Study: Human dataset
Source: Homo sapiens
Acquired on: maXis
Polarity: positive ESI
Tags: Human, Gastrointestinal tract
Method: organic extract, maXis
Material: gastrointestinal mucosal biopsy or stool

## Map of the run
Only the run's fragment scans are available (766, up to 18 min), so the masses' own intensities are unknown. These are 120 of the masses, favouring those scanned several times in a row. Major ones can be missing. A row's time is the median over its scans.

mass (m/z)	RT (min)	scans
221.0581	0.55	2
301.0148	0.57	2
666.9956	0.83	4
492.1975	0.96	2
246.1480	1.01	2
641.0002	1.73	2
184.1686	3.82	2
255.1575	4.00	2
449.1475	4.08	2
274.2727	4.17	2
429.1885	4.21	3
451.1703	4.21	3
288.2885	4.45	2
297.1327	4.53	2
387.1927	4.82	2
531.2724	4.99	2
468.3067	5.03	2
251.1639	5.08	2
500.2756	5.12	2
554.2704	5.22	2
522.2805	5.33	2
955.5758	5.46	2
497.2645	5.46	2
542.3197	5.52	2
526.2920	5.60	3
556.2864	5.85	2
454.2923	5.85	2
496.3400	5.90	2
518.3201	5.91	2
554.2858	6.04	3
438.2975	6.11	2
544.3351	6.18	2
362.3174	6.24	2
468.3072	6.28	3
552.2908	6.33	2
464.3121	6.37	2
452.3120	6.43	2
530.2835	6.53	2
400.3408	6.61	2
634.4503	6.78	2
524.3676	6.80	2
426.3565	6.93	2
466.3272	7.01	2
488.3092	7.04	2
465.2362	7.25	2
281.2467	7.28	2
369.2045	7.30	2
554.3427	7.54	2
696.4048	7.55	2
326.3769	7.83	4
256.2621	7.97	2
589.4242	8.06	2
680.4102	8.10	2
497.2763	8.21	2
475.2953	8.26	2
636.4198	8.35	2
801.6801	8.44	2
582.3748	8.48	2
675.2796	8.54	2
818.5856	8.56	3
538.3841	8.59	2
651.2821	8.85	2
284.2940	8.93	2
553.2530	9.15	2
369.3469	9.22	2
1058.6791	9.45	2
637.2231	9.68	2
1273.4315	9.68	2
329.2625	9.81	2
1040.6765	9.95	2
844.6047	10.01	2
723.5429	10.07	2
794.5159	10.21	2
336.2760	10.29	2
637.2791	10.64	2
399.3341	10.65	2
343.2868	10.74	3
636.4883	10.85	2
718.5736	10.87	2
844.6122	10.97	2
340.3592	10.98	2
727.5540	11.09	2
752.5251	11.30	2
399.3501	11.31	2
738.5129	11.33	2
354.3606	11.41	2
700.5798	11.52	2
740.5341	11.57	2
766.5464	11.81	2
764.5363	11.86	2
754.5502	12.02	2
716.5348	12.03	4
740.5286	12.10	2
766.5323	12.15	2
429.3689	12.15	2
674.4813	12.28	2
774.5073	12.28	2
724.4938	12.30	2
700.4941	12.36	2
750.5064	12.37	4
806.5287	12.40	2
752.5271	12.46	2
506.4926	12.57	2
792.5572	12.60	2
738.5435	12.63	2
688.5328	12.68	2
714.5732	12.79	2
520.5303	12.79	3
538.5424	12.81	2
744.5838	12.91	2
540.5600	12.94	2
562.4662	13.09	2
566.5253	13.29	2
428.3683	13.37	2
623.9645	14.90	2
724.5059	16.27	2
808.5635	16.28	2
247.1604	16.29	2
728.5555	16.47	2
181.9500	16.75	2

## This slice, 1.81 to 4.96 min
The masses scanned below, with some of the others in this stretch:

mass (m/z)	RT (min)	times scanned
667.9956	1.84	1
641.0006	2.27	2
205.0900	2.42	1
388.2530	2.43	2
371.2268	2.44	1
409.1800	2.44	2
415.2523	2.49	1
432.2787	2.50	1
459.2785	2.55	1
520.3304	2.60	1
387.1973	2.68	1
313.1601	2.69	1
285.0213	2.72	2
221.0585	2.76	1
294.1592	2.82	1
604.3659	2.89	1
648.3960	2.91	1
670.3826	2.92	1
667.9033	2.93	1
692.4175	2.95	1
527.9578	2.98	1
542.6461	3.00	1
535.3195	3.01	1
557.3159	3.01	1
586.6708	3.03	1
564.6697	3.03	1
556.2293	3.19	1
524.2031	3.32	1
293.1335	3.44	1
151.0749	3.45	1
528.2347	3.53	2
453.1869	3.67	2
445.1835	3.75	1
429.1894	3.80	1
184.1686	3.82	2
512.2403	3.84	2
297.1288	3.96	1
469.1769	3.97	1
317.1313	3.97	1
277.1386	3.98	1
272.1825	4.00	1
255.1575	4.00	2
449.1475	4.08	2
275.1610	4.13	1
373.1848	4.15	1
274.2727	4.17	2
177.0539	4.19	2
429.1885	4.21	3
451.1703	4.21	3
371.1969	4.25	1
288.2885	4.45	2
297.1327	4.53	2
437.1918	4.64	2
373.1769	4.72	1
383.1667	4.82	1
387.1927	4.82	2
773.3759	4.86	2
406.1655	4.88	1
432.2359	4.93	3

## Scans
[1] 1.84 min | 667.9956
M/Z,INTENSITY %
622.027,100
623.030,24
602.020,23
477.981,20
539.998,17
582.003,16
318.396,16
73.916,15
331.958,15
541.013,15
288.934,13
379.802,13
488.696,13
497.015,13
Not annotated.

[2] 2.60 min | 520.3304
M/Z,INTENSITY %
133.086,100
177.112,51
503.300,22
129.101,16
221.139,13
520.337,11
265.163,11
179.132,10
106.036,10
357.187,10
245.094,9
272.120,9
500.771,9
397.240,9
[M+NH4]+ of C22H46O12, probably undecaethylene glycol, OCCOCCOCCOCCOCCOCCOCCOCCOCCOCCOCCO. (p = 0.85). Class: Organooxygen compounds.
Fragment ions: 520.337 = C22H50NO12+ (precursor) | 503.300 = C22H47O12+ (NH3 lost) | 265.163 = C12H25O6+ | 221.139 = C10H21O5+ | 177.112 = C8H17O4+ | 133.086 = C6H13O3+
Ranked candidates for C22H46O12 [M+NH4]+: undecaethylene glycol, OCCOCCOCCOCCOCCOCCOCCOCCOCCOCCOCCO (0.85) | other (0.15)

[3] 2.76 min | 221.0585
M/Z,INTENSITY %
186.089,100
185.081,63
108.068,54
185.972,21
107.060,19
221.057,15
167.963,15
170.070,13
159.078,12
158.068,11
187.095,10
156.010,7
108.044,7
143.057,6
C10H10ClN4+; most likely C10H9ClN4 as [M+H]+. No structure assigned. (p = 0.82).
Fragment ions: 221.057 = C10H10ClN4+ (precursor) | 185.081 = C10H9N4+ (HCl lost) | 170.070 = C10H8N3+ (H2ClN lost) | 107.060 = C6H7N2+

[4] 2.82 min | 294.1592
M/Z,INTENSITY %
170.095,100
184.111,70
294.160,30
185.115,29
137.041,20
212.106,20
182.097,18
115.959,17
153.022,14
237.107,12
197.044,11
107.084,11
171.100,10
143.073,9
[M+H]+ of C18H19N3O; best candidate, uncertain: ondansetron, Cc1nccn1CC1CCc2c(c3ccccc3n2C)C1=O. (p = 0.56).
Fragment ions: 294.160 = C18H20N3O+ (precursor) | 212.106 = C14H14NO+ (C4H6N2 lost) | 184.111 = C13H14N+ | 182.097 = C13H12N+ | 170.095 = C12H12N+
Ranked candidates for C18H19N3O [M+H]+: ondansetron, Cc1nccn1CC1CCc2c(c3ccccc3n2C)C1=O (0.56) | Cc1cn(CC2CCc3c(c4ccccc4n3C)C2=O)cn1 (0.04) | other (0.40)

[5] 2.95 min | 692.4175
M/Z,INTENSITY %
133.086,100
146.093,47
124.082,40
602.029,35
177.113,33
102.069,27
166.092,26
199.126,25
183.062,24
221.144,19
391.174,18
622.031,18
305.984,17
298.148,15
Ion formula probably C42H54N5O4+. This scan alone may not settle the call. (p = 0.75).
Fragment ions: 391.174 = C22H23N4O3+ | 298.148 = C12H20N5O4+

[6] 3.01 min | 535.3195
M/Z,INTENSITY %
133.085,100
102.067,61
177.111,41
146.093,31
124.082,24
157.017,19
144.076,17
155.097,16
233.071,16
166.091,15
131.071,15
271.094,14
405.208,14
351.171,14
Small ions: 144.076 C5H10N3O2+.

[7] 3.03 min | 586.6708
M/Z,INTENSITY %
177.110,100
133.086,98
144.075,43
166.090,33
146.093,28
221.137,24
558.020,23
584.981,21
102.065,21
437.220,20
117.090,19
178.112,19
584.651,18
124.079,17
Small ions: 144.075 C5H10N3O2+.

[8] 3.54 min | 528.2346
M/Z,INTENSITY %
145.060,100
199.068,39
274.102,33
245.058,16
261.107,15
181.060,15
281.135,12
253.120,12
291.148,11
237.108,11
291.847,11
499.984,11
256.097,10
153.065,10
C24H38N3O8S+; most likely C24H37N3O8S as [M+H]+. No structure assigned. (p = 0.88). Class: Carboxylic acids and derivatives. This scan alone may not settle the call.
Fragment ions: 237.108 = C8H17N2O6+ | 181.060 = C8H9N2O3+ | 153.065 = C7H9N2O2+ | 145.060 = C5H9N2O3+
Ranked candidates for C24H37N3O8S [M+H]+: CC(C)(C)c1cc(S(=O)CC(NC(=O)CCC(N)C(=O)O)C(=O)NCC(=O)O)cc(C(C)(C)C)c1O (in silico) (0.17) | other (0.83)

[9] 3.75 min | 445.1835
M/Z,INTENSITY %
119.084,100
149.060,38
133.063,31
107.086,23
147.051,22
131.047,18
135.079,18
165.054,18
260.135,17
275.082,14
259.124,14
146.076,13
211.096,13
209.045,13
Ion formula probably C24H29O8+. (p = 0.53).
Fragment ions: 211.096 = C11H15O4+ | 209.045 = C10H9O5+ | 165.054 = C9H9O3+ | 149.060 = C9H9O2+ | 133.063 = C9H9O+ | 119.084 = C9H11+ | 107.086 = C8H11+
Ranked candidates: Loxothyrin A, C=C1C(=O)C23CC1CC(O)C2C1(COC3=O)C(OC(C)=O)CCC(C)(COC(C)=O)C1C=O as [M+H-H2O]+ (0.07) | Cc1ccc(C2OC3COC(c4ccc(C)c(C(=O)O)c4)OC3C(C(O)CO)O2)cc1C as [M+H]+ (in silico) (0.05) | Cc1ccc(C2OC3COC(c4ccc(C(=O)O)c(C)c4)OC3C(C(O)CO)O2)cc1C as [M+H]+ (in silico) (0.03) | other (0.85)

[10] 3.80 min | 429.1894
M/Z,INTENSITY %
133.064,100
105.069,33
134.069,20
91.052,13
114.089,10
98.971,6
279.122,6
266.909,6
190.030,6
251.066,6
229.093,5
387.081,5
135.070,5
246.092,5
Ion formula probably C24H29O7+. (p = 0.88).
Fragment ions: 279.122 = C15H19O5+ | 133.064 = C9H9O+ | 105.069 = C8H9+

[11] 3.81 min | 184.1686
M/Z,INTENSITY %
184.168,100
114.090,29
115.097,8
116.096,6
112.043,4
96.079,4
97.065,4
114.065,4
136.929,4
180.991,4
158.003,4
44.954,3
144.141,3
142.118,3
C11H22NO+; most likely C11H21NO as [M+H]+. No structure assigned.

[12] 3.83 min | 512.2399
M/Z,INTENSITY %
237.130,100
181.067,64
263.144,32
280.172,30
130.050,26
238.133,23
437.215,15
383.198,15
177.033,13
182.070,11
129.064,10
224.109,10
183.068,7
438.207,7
C24H38N3O7S+; most likely C24H37N3O7S as [M+H]+. No structure assigned. (p = 0.96).
Fragment ions: 438.207 = C21H32N3O5S+ (C3H6O2 lost) | 383.198 = C19H31N2O4S+ | 280.172 = C16H26NOS+ | 237.130 = C14H21OS+ | 224.109 = C12H18NOS+ | 183.068 = C6H15O4S+ | 181.067 = C10H13OS+ | 130.050 = C5H8NO3+
Ranked candidates for C24H37N3O7S [M+H]+: CC(C)(C)c1cc(SCC(NC(=O)CCC(N)C(=O)O)C(=O)NCC(=O)O)cc(C(C)(C)C)c1O (in silico) (0.23) | other (0.77)

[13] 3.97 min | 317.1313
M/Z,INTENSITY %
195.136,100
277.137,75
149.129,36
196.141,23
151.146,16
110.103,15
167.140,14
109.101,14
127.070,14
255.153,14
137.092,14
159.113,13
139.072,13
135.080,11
Small ions: 109.101 C8H13+.

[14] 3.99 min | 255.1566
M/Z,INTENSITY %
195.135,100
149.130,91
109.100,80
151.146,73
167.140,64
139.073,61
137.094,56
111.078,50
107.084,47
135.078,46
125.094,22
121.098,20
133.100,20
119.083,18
Ion formula probably C14H23O4+. This scan alone may not settle the call. Much of the strong signal is not assigned to this ion.

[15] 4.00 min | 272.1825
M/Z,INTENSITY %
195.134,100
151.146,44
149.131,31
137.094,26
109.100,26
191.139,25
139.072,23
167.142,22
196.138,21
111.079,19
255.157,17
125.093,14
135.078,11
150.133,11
Ion formula probably C14H26NO4+. This ion alone may not settle the call. Much of the strong signal is not assigned to this ion.

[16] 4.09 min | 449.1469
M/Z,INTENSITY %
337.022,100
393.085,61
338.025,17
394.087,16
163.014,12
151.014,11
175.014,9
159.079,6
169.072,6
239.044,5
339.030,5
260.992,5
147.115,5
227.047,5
Ion formula probably C19H31O8P2+. This scan alone may not settle the call. (p = 0.70).
Fragment ions: 393.085 = C15H23O8P2+ (C4H8 lost) | 337.022 = C11H15O8P2+ | 260.992 = C5H11O8P2+ | 175.014 = C6H8O4P+ | 163.014 = C5H8O4P+ | 159.079 = C11H11O+ | 151.014 = C4H8O4P+ | 147.115 = C11H15+
Ranked candidates for C19H30O8P2 [M+H]+: CC(C)(C)c1ccc(OP2(=O)OCC3(COP(=O)(O)OC3)CO2)c(C(C)(C)C)c1 (0.32) | other (0.68)

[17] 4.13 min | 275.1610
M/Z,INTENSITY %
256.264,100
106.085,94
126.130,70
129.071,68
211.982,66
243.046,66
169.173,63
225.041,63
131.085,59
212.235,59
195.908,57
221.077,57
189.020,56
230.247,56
Ion formula probably C12H23N2O5+. This spectrum alone may not be enough to confirm it.

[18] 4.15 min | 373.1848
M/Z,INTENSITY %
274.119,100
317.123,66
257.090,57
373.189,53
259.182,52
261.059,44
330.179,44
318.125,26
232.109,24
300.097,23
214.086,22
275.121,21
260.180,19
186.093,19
C19H25N4O4+; most likely C19H24N4O4 as [M+H]+. No structure assigned. This scan alone may not settle the call. (p = 0.80).
Fragment ions: 373.189 = C19H25N4O4+ (precursor) | 330.179 = C18H24N3O3+ (HNCO lost) | 317.123 = C15H17N4O4+ (C4H8 lost) | 300.097 = C15H14N3O4+ (C4H11N lost) | 274.119 = C14H16N3O3+ (C5H9NO lost) | 259.182 = C16H23N2O+ | 257.090 = C14H13N2O3+ | 214.086 = C13H12NO2+

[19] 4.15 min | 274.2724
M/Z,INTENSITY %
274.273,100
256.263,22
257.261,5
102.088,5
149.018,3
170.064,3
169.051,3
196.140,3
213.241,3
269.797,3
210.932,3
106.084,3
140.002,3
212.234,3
Ion formula probably C16H36NO2+.

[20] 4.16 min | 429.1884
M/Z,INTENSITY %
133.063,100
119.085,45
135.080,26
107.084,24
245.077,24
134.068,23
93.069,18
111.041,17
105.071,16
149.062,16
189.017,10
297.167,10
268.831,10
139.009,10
Ion formula probably C24H29O7+. This scan alone may not settle the call. (p = 0.90).
Fragment ions: 297.167 = C16H25O5+ | 135.080 = C9H11O+ | 133.063 = C9H9O+ | 119.085 = C9H11+ | 105.071 = C8H9+ | 93.069 = C7H9+

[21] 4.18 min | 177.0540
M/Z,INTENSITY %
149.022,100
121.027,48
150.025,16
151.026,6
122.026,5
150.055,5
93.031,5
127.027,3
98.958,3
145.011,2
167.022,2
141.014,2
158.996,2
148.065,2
The ion is C10H9O3+. This scan alone may not settle the call. (p = 0.98).
Fragment ions: 149.022 = C8H5O3+ (C2H4 lost) | 121.027 = C7H5O2+ (C3H4O lost)
Ranked candidates for C10H10O4 [M+H-H2O]+: Monoethyl phthalate, CCOC(=O)c1ccccc1C(=O)O (0.32) | other (0.68)

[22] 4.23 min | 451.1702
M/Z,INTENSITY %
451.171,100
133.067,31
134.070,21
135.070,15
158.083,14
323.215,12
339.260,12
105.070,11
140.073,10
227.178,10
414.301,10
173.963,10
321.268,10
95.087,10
Ion formula probably C24H28NaO7+. This ion alone may not settle the call.

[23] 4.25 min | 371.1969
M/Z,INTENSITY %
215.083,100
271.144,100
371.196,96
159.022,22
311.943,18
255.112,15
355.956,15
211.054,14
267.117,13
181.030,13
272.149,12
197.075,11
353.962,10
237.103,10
The ion is C21H27N2O4+. This scan alone may not settle the call.

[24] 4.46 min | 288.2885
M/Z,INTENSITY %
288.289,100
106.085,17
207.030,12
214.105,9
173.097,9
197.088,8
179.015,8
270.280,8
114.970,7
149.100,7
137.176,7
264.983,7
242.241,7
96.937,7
Ion formula probably C17H38NO2+.

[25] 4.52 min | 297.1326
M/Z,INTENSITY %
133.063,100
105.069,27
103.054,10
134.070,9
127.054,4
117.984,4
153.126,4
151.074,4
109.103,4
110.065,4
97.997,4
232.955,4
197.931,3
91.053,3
Ion formula probably C15H21O6+. (p = 0.52).
Fragment ions: 153.126 = C10H17O+ | 133.063 = C9H9O+ | 127.054 = C10H7+ | 105.069 = C8H9+ | 103.054 = C8H7+

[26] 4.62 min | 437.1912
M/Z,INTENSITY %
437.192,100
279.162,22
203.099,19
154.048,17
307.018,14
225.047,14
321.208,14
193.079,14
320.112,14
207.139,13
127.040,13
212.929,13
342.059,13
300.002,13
Ion formula probably C24H30NaO6+. This scan alone may not settle the call. Much of the strong signal is not assigned to this ion.

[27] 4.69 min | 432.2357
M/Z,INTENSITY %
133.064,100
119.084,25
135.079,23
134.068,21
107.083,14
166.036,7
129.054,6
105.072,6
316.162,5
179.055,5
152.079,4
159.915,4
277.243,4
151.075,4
C24H34NO6+; most likely C24H30O6 as [M+NH4]+. No structure assigned. This scan alone may not settle the call. (p = 0.91).
Fragment ions: 179.055 = C6H11O6+ | 135.079 = C9H11O+ | 133.064 = C9H9O+ | 129.054 = C6H9O3+ | 119.084 = C9H11+
Ranked candidates for C24H30O6 [M+NH4]+: Dimethyldibenzylidene sorbitol, Cc1ccc(C2OC3COC(c4ccc(C)c(C)c4)OC3C(C(O)CO)O2)cc1C (0.20) | Cc1ccc(C2OCC(C(O)C(O)C3COC(c4ccc(C)c(C)c4)O3)O2)cc1C (0.06) | CCc1ccc(C2OC3COC(c4ccc(CC)cc4)OC3C(C(O)CO)O2)cc1 (0.06) | Cc1cc(C)cc(C2OC3COC(c4cc(C)cc(C)c4)OC3C(C(O)CO)O2)c1 (0.05) | other (0.63)

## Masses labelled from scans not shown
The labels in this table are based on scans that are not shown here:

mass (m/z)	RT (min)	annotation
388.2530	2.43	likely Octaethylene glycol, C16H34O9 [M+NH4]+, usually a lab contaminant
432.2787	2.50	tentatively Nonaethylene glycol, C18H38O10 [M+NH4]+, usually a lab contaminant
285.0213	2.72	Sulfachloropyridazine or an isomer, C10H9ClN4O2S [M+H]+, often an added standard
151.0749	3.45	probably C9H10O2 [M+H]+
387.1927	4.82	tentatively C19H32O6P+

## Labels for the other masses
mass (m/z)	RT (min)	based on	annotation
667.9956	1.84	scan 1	unlabelled
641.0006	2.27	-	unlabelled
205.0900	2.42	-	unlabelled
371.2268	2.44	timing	probably [M+H]+ of the molecule that gives 388.2530 (likely Octaethylene glycol), usually a lab contaminant
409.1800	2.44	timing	probably [M+K]+ of the molecule that gives 388.2530 (likely Octaethylene glycol), usually a lab contaminant
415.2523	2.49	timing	probably [M+H]+ of the molecule that gives 432.2787 (tentatively Nonaethylene glycol), usually a lab contaminant
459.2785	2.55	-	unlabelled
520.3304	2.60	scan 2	likely undecaethylene glycol, C22H46O12 [M+NH4]+, usually a lab contaminant
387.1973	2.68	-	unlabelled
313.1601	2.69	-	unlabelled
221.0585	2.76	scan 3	probably C10H9ClN4 [M+H]+
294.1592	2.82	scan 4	tentatively ondansetron, C18H19N3O [M+H]+
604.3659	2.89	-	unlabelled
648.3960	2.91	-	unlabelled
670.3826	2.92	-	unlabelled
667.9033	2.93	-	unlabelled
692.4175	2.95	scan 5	tentatively C42H54N5O4+
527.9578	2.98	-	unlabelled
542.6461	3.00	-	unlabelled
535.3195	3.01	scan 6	unlabelled
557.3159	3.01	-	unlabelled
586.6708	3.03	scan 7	unlabelled
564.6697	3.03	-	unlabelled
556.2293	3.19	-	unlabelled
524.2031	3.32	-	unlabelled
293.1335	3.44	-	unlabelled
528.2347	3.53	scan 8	probably C24H37N3O8S [M+H]+
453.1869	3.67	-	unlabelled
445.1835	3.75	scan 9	tentatively C24H29O8+
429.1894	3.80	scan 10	tentatively C24H29O7+
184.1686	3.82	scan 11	probably C11H21NO [M+H]+
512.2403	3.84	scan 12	probably C24H37N3O7S [M+H]+
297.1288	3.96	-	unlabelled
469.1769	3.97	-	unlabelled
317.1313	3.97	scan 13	unlabelled
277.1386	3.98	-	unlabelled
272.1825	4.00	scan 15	tentatively C14H26NO4+ (the spectrum may be mixed)
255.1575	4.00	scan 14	tentatively C14H23O4+ (the spectrum may be mixed)
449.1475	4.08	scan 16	tentatively C19H31O8P2+
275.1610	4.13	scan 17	tentatively C12H23N2O5+
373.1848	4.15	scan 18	probably C19H24N4O4 [M+H]+
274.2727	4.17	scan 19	tentatively C16H36NO2+
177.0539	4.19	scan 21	probably C10H9O3+
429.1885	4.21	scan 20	tentatively C24H29O7+
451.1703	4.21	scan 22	tentatively C24H28NaO7+
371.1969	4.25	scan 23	probably C21H27N2O4+
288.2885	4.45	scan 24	tentatively C17H38NO2+
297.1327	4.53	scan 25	tentatively C15H21O6+
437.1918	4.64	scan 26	tentatively C24H30NaO6+ (the spectrum may be mixed)
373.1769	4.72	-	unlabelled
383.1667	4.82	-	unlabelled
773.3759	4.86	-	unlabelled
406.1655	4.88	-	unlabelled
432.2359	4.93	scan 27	probably C24H30O6 [M+NH4]+

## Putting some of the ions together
- At 2.43 min, 3 masses probably come from one molecule, likely Octaethylene glycol (C16H34O9), usually a lab contaminant: 388.2530 [M+NH4]+, 371.2268 [M+H]+ and 409.1800 [M+K]+.
- At 2.50 min, 2 masses probably come from one molecule, tentatively Nonaethylene glycol (C18H38O10), usually a lab contaminant: 432.2787 [M+NH4]+ and 415.2523 [M+H]+.